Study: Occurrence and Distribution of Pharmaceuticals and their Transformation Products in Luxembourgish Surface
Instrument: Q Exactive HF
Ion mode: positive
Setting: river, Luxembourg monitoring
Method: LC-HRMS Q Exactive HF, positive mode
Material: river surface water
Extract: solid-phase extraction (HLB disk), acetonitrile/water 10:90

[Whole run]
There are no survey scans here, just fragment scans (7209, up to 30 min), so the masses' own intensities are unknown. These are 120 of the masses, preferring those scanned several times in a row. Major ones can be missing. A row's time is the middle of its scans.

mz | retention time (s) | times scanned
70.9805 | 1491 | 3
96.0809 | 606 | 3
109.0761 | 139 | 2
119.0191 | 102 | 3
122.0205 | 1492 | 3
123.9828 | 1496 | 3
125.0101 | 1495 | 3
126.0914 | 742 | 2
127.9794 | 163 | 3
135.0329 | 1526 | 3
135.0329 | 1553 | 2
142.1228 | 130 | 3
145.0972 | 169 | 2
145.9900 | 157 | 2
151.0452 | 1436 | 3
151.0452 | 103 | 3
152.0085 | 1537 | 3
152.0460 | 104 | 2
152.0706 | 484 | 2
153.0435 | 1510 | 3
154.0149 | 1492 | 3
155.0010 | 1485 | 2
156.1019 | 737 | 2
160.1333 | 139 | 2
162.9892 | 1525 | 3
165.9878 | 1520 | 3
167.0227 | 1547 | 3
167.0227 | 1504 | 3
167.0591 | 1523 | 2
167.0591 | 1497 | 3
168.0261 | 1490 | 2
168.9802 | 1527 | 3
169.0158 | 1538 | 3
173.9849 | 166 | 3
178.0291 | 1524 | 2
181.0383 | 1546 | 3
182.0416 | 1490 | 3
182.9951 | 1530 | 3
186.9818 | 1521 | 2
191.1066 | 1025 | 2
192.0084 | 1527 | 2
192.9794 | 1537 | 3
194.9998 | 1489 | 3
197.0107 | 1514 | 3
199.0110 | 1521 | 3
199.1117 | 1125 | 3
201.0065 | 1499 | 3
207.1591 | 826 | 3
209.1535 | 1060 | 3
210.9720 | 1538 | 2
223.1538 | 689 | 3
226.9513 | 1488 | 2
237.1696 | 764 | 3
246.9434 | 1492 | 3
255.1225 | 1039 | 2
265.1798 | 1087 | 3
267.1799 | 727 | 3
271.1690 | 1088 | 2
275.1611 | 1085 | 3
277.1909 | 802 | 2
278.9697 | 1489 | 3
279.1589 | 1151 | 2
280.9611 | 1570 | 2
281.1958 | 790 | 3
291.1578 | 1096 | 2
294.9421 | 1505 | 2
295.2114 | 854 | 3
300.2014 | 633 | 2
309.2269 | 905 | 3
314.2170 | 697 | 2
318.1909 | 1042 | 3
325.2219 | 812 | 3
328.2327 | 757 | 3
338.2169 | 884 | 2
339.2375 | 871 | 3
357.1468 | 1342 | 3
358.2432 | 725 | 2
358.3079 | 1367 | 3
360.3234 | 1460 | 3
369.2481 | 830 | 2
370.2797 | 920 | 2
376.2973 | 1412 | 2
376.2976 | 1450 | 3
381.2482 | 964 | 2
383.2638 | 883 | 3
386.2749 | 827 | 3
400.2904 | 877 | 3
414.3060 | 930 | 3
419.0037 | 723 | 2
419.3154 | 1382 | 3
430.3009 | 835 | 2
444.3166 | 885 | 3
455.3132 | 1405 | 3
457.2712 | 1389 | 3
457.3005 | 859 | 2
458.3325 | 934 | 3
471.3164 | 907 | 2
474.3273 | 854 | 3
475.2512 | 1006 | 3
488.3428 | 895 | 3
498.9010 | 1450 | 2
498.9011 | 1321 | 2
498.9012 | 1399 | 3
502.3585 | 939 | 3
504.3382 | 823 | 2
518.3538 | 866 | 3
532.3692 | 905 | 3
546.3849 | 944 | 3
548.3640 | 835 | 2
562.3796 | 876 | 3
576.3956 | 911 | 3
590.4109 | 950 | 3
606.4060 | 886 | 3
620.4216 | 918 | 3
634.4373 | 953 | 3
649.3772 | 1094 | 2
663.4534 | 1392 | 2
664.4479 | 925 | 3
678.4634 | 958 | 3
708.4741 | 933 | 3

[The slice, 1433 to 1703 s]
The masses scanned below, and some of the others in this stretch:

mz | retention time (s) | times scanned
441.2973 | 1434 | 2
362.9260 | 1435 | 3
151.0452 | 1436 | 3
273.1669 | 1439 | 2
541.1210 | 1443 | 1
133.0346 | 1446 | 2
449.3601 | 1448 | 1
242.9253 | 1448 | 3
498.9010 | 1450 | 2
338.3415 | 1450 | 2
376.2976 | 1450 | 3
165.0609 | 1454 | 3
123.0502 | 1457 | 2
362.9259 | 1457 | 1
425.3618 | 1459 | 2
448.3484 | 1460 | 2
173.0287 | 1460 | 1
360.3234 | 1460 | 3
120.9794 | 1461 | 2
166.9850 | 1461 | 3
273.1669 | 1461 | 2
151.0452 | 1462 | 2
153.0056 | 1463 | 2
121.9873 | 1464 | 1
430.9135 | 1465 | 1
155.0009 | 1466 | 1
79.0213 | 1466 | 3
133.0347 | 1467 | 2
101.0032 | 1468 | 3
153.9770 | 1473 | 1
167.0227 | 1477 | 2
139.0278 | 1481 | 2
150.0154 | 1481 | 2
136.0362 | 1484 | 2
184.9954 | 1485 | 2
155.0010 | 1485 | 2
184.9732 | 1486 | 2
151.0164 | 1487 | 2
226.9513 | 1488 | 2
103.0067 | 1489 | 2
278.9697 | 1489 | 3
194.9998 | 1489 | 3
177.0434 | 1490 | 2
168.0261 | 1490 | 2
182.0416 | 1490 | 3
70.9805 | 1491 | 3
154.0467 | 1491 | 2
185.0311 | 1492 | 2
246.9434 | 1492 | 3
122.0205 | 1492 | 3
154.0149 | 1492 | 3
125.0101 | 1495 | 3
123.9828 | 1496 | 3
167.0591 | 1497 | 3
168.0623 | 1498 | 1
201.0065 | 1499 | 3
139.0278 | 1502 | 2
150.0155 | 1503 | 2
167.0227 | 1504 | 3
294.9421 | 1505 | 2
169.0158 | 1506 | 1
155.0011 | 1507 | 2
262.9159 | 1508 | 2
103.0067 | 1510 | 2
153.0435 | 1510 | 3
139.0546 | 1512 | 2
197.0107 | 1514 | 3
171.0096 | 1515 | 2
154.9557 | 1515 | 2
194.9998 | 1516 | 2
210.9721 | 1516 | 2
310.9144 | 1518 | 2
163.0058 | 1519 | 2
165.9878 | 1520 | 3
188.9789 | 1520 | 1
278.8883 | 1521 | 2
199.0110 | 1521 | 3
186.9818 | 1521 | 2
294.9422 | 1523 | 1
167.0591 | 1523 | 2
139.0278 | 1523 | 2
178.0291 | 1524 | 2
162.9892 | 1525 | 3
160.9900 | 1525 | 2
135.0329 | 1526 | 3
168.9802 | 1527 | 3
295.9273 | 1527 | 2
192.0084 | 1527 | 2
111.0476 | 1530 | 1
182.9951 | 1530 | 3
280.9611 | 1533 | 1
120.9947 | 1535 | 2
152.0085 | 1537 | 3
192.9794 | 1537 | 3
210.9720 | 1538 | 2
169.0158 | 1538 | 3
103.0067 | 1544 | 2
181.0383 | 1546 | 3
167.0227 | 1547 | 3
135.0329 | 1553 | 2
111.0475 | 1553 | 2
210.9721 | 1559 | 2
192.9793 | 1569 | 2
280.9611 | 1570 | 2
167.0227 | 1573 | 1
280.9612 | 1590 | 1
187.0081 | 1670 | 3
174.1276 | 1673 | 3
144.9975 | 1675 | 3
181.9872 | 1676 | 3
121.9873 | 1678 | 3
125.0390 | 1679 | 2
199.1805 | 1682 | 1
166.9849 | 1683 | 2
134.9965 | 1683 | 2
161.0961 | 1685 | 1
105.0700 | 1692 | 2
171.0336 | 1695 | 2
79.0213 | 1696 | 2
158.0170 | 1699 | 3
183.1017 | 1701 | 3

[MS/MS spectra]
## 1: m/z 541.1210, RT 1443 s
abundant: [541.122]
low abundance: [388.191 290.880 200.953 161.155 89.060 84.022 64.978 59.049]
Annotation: Fragments with one fitting formula: 89.060 C4H9O2+, 59.049 C3H7O+. Possible markers: 89.060 (polyethylene glycol unit).

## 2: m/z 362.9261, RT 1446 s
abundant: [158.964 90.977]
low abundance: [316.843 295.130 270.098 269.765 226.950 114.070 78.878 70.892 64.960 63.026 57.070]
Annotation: Likely salt cluster ion. Estimated probability 0.94.

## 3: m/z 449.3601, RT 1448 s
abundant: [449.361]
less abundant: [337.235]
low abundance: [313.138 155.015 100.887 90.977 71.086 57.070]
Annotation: Ion formula probably C26H50NaO4+. Estimated probability 0.73. Likely class: Fatty Acyls.
Peak formulas, by exact mass:
57.070: C4H9+
71.086: C5H11+
337.235: C18H34NaO4+
449.361: precursor
Chance of each structure for C26H50O4 [M+Na]+:
bis (2ethylhexyl) sebacate, CCCCC(CC)COC(=O)CCCCCCCCC(=O)OCC(CC)CCCC, p=0.27
bis(6-methylheptyl) decanedioate, CC(C)CCCCCOC(=O)CCCCCCCCC(=O)OCCCCCC(C)C, p=0.12
Dioctyl sebacate, CCCCCCCCOC(=O)CCCCCCCCC(=O)OCCCCCCCC, p=0.08
other, p=0.53

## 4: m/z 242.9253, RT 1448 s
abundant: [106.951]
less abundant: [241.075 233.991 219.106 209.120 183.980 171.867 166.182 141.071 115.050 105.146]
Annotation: Unassigned.

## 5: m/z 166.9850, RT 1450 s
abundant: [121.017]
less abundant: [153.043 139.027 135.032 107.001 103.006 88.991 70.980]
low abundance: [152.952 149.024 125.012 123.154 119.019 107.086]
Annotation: Likely inorganic or metal-containing ion. A better scan would help confirm this. Estimated probability 0.78.

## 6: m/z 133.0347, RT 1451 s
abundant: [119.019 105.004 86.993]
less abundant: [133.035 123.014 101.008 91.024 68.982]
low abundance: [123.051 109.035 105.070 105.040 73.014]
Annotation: Reads as magnesium adduct ion (MgC3H9O4+). Estimated probability 0.97.

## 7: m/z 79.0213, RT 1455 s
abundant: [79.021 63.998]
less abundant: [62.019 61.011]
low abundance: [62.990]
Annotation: [M+H]+ of C2H6OS: Dimethyl sulfoxide, C[S+](C)[O-]. Estimated probability 0.90.
Peak formulas, by exact mass:
61.011: C2H5S+ loss of H2O
79.021: precursor
Chance of each structure for C2H6OS [M+H]+:
Dimethyl sulfoxide, C[S+](C)[O-], p=0.90
other, p=0.10

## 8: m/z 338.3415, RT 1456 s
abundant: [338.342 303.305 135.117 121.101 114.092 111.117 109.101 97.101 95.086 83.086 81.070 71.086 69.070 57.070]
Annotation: Likely formula C22H43NO ([M+H]+, ion C22H44NO+). Estimated probability 0.95. Likely class: Fatty Acyls.
Peak formulas, by exact mass:
57.070: C4H9+
69.070: C5H9+
71.086: C5H11+
81.070: C6H9+
83.086: C6H11+
95.086: C7H11+
97.101: C7H13+
109.101: C8H13+
111.117: C8H15+
114.092: C6H12NO+
121.101: C9H13+
135.117: C10H15+
303.305: C22H39+ loss of H2O + NH3
338.342: precursor

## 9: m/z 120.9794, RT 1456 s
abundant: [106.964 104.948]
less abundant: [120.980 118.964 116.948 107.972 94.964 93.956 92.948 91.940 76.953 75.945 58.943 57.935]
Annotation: Likely inorganic or metal-containing ion. Estimated probability 0.80.

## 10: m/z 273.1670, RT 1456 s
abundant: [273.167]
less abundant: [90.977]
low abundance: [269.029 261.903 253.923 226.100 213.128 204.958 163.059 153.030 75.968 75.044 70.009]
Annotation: Likely inorganic or metal-containing ion. A better scan would help confirm this. Estimated probability 0.76.

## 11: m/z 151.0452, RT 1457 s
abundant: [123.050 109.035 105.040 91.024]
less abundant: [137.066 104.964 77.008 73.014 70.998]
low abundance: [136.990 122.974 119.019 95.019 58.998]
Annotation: Losses from the precursor: CO to 123.050, C2H2O to 109.035, CH2O2 to 105.040, C2H4O2 to 91.024.

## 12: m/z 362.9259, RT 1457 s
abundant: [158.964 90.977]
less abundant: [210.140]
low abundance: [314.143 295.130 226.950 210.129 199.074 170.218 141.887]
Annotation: Likely salt cluster ion. Estimated probability 0.94.

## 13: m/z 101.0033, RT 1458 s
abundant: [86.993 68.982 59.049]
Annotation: Ion formula C2H6NaOS+; adduct and structure open. Another ion of the same compound would help confirm this.

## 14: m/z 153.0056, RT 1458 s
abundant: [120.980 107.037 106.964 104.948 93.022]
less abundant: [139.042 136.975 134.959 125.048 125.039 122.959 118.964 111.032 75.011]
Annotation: Likely inorganic or metal-containing ion. Estimated probability 0.80.

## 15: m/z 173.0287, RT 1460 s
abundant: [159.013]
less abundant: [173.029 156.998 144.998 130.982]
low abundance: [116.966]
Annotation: Reads as magnesium adduct ion (MgC4H6N4ONa+). A better scan would help confirm this. Estimated probability 0.82.

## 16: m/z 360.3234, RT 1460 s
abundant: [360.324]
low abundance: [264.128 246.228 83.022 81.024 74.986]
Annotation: Ion formula C22H43NNaO+; adduct and structure open. Another ion of the same compound would help confirm this.

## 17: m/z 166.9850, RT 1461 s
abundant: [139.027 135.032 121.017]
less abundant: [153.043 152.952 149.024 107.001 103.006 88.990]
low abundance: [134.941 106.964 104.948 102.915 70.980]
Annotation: Likely inorganic or metal-containing ion. A better scan would help confirm this. Estimated probability 0.78.

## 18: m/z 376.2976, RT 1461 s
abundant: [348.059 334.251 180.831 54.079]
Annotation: Ion formula probably C22H43KNO+. Another ion of the same compound would help confirm this.

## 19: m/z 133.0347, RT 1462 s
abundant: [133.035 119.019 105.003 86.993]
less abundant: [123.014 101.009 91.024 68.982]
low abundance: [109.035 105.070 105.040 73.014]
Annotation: Reads as magnesium adduct ion (MgC3H9O4+). Estimated probability 0.97.

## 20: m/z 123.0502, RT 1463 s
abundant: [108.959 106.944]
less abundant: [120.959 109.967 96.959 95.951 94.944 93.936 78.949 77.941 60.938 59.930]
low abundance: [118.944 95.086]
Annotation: Likely inorganic or metal-containing ion. Estimated probability 0.80.

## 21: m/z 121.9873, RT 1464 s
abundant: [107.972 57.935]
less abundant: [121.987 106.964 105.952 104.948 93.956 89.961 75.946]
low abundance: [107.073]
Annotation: Likely inorganic or metal-containing ion. Estimated probability 0.80.

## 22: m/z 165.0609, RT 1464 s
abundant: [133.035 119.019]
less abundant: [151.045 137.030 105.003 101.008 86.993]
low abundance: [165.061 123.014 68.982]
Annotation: Reads as magnesium adduct ion (MgC4H13O5+). Estimated probability 0.94.

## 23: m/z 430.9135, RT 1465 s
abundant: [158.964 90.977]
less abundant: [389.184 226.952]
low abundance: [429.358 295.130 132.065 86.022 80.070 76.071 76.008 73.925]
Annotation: Likely salt cluster ion. Estimated probability 0.84.

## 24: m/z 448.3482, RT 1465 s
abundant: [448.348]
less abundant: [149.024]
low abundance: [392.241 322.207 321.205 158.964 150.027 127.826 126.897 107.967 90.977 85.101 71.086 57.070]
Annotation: Ion formula C26H48NaO4+; adduct and structure open. What was isolated is the M+1 isotope of that ion.

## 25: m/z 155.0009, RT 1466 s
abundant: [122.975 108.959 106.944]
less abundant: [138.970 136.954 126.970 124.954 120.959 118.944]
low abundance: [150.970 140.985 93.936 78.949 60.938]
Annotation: Losses from the precursor: CH4O to 122.975, C2H6O to 108.959.

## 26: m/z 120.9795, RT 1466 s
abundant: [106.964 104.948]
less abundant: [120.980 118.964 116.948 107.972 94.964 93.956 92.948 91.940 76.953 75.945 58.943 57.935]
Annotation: Likely inorganic or metal-containing ion. Estimated probability 0.80.

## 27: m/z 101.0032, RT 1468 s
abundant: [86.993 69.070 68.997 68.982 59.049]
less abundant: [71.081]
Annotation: Ion formula C2H6NaOS+; adduct and structure open. Another ion of the same compound would help confirm this.

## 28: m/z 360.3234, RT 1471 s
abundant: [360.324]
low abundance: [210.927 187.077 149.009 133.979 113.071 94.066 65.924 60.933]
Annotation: Ion formula C22H43NNaO+; adduct and structure open. Another ion of the same compound would help confirm this.

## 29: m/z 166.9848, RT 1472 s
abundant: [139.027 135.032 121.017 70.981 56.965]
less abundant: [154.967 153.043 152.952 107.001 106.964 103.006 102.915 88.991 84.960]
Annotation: Likely inorganic or metal-containing ion. A better scan would help confirm this. Estimated probability 0.78.

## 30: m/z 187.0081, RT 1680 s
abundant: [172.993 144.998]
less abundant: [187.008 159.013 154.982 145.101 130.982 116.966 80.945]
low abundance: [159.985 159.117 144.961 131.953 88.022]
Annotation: Losses from the precursor: CH4O to 154.982, C2H2O to 144.998.

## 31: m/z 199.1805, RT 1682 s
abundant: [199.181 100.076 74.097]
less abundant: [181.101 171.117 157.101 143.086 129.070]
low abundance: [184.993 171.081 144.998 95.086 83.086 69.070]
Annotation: [M+H]+ of C11H22N2O; a weak lead is 3-cyclohexyl-1,1-diethylurea, CCN(CC)C(=O)NC1CCCCC1 or something close to it. Estimated probability 0.51. Likely class: Organic carbonic acids and derivatives.
Peak formulas, by exact mass:
69.070: C5H9+
74.097: C4H12N+
83.086: C6H11+
100.076: C5H10NO+ loss of C6H13N
199.181: precursor
Chance of each structure for C11H22N2O [M+H]+:
3-cyclohexyl-1,1-diethylurea, CCN(CC)C(=O)NC1CCCCC1, p=0.28
other, p=0.72

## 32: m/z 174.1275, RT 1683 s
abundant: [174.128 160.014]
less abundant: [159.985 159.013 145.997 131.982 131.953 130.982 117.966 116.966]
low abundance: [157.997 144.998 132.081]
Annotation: Ion formula probably C12H16N+. The call may need more than this one scan. Much of the strong signal is not assigned to this ion.

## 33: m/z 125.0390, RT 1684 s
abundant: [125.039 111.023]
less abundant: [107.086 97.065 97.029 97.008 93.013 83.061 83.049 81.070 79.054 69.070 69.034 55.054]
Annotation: Losses from the precursor: C2H4 to 97.008.

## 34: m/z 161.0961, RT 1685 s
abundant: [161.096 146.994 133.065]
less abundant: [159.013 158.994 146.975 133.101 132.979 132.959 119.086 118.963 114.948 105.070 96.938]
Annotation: Ion formula probably C11H13O+.

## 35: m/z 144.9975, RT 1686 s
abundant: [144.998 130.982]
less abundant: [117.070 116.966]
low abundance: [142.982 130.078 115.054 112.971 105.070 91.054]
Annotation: Likely inorganic or metal-containing ion. Estimated probability 0.80.

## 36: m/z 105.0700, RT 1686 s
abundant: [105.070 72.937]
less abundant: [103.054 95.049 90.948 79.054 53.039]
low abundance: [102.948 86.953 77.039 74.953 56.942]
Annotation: Ion formula probably C8H9+.

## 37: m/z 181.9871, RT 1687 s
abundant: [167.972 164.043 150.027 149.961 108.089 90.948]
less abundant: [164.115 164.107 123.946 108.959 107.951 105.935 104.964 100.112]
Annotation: Likely inorganic or metal-containing ion. Estimated probability 0.80.

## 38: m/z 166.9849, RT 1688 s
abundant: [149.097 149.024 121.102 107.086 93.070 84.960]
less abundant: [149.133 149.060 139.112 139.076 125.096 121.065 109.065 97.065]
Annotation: Unknown.

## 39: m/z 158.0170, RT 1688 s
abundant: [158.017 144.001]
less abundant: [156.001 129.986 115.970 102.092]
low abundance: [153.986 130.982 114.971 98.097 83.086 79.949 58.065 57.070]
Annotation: Likely metal adduct ion. Estimated probability 0.65.

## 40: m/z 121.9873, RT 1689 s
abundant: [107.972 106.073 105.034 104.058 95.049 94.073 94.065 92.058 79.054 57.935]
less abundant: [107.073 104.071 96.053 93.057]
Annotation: No confident match or formula.

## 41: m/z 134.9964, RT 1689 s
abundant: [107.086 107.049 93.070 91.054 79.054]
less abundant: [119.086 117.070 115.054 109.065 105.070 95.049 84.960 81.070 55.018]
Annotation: Fragments with one fitting formula: 55.018 C3H3O+.

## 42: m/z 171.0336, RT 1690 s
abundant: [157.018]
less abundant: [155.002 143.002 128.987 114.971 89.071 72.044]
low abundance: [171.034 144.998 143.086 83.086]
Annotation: Reads as calcium adduct ion (CaC7H10NNa+). Estimated probability 0.72.

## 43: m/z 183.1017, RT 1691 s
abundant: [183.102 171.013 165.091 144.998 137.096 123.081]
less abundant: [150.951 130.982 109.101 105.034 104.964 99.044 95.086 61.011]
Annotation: Likely formula C10H14O3 ([M+H]+, ion C10H15O3+). Estimated probability 0.71.
Peak formulas, by exact mass:
95.086: C7H11+ loss of C3H4O3
99.044: C5H7O2+ loss of C5H8O
105.034: C7H5O+
109.101: C8H13+ loss of C2H2O3
123.081: C8H11O+ loss of C2H4O2
137.096: C9H13O+ loss of CH2O2
165.091: C10H13O2+ loss of H2O
183.102: precursor
Chance of each structure for C10H14O3 [M+H]+:
2,6-dimethyl-4,10-dioxatricyclo[5.2.1.02,6]decan-3-one, CC12COC(=O)C1(C)C1CCC2O1, p=0.29
5-oxo-1,2-campholide, CC12CC(=O)C(CC(=O)O1)C2(C)C, p=0.05
7a-ethyl-4,5,6,7-tetrahydro-3aH-2-benzofuran-1,3-dione, CCC12CCCCC1C(=O)OC2=O, p=0.03
other, p=0.63

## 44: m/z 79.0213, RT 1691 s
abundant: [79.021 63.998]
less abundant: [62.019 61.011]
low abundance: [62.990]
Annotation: [M+H]+ of C2H6OS: Dimethyl sulfoxide, C[S+](C)[O-]. Estimated probability 0.90.
Peak formulas, by exact mass:
61.011: C2H5S+ loss of H2O
79.021: precursor
Chance of each structure for C2H6OS [M+H]+:
Dimethyl sulfoxide, C[S+](C)[O-], p=0.90
other, p=0.10

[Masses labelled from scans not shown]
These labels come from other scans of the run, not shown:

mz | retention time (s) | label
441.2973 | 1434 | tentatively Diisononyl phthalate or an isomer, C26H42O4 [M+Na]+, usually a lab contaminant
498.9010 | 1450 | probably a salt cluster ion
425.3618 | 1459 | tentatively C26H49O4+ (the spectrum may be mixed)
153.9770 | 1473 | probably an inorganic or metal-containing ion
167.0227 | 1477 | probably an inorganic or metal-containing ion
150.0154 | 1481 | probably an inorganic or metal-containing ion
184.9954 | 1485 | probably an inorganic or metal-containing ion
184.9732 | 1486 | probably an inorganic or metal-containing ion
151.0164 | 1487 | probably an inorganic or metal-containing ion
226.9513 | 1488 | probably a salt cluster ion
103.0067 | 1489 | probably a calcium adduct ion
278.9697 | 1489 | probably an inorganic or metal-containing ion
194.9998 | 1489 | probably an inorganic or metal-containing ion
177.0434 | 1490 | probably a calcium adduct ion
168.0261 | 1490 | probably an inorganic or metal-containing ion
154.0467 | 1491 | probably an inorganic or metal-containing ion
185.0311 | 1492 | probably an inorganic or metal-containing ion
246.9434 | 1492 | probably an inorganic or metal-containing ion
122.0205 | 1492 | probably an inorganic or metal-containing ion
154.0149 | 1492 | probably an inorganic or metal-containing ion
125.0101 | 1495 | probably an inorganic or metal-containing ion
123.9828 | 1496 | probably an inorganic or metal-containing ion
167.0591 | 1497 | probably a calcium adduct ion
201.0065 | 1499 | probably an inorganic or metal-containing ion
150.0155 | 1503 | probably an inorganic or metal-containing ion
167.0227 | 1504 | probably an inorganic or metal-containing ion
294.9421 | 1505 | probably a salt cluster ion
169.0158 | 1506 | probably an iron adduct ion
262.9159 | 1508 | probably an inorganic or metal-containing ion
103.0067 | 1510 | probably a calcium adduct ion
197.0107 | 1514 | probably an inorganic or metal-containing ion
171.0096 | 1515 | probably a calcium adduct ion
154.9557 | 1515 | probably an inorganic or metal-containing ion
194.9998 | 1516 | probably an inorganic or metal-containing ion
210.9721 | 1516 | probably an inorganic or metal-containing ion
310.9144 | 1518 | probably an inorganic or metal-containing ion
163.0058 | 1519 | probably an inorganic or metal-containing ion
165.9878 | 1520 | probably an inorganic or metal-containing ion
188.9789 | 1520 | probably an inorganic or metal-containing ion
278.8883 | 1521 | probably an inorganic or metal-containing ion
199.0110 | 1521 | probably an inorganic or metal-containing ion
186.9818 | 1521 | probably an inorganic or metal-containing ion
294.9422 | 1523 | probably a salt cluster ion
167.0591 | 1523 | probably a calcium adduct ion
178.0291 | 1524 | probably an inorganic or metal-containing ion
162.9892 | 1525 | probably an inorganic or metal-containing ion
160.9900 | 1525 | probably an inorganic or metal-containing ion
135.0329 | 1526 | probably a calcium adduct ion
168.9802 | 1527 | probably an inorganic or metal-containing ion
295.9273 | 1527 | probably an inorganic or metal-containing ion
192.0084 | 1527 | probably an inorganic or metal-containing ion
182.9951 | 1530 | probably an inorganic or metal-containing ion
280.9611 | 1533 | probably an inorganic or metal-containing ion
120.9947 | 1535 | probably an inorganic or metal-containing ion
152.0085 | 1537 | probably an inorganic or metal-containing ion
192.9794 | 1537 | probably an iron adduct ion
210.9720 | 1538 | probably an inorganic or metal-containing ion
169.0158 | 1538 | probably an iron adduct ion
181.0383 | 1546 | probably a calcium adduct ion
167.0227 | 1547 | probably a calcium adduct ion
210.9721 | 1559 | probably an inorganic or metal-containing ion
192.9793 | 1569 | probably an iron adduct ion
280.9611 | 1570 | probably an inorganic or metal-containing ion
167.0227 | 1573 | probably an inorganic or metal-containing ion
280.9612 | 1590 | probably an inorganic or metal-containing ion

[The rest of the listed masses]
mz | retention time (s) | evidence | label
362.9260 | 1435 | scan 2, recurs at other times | probably a salt cluster ion (perhaps background, or a peak's tail)
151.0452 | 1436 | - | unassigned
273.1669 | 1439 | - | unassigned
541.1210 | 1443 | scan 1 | unassigned
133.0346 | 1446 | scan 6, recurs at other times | probably a magnesium adduct ion (perhaps background, or a peak's tail)
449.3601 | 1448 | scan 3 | tentatively C26H50NaO4+
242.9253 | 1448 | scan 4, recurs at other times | unassigned (perhaps background, or a peak's tail)
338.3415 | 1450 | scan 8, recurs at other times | probably C22H43NO [M+H]+ (perhaps background, or a peak's tail)
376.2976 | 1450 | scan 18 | tentatively C22H43KNO+
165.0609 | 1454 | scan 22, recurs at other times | probably a magnesium adduct ion (perhaps background, or a peak's tail)
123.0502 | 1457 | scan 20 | probably an inorganic or metal-containing ion
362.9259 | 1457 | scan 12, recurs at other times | probably a salt cluster ion (perhaps background, or a peak's tail)
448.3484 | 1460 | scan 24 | perhaps an isotope peak of C26H48NaO4+
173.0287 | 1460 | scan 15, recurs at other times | probably a magnesium adduct ion (perhaps background, or a peak's tail)
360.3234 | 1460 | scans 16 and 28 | probably C22H43NNaO+
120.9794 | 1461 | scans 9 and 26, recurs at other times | probably an inorganic or metal-containing ion (perhaps background, or a peak's tail)
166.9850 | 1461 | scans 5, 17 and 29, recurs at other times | probably an inorganic or metal-containing ion (perhaps background, or a peak's tail)
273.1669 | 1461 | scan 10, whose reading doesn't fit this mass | unassigned
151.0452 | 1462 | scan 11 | unassigned
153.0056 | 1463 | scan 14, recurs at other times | probably an inorganic or metal-containing ion (perhaps background, or a peak's tail)
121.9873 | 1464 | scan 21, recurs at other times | probably an inorganic or metal-containing ion (perhaps background, or a peak's tail)
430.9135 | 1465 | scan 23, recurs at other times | probably a salt cluster ion (perhaps background, or a peak's tail)
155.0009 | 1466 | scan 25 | unassigned
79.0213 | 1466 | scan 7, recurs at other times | Dimethyl sulfoxide, C2H6OS [M+H]+, usually a lab contaminant (perhaps background, or a peak's tail)
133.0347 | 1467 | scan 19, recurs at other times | probably a magnesium adduct ion (perhaps background, or a peak's tail)
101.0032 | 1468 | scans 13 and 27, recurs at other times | probably C2H6NaOS+ (perhaps background, or a peak's tail)
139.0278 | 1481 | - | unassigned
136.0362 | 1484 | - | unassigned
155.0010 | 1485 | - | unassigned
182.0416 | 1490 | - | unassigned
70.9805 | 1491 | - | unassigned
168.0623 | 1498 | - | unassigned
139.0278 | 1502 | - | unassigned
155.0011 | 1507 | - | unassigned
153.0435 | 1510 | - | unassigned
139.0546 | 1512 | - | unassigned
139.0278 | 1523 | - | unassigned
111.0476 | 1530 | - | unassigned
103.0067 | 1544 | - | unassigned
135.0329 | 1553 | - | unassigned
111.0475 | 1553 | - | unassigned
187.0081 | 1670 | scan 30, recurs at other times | unassigned (perhaps background, or a peak's tail)
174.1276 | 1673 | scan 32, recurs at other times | tentatively C12H16N+ (the spectrum may be mixed) (perhaps background, or a peak's tail)
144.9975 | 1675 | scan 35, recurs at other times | probably an inorganic or metal-containing ion (perhaps background, or a peak's tail)
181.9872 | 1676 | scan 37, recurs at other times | probably an inorganic or metal-containing ion (perhaps background, or a peak's tail)
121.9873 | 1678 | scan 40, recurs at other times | unassigned (perhaps background, or a peak's tail)
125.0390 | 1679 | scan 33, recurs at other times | unassigned (perhaps background, or a peak's tail)
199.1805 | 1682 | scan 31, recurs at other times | tentatively 3-cyclohexyl-1,1-diethylurea or an isomer, C11H22N2O [M+H]+ (perhaps background, or a peak's tail)
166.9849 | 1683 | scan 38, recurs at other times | unassigned (perhaps background, or a peak's tail)
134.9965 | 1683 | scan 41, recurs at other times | unassigned (perhaps background, or a peak's tail)
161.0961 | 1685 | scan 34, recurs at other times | tentatively C11H13O+ (perhaps background, or a peak's tail)
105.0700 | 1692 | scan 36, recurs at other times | tentatively C8H9+ (perhaps background, or a peak's tail)
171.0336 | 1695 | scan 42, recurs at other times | probably a calcium adduct ion (perhaps background, or a peak's tail)
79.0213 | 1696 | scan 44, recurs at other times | Dimethyl sulfoxide, C2H6OS [M+H]+, usually a lab contaminant (perhaps background, or a peak's tail)
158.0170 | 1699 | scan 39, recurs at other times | probably a metal adduct ion (perhaps background, or a peak's tail)
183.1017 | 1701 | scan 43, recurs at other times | probably C10H14O3 [M+H]+ (perhaps background, or a peak's tail)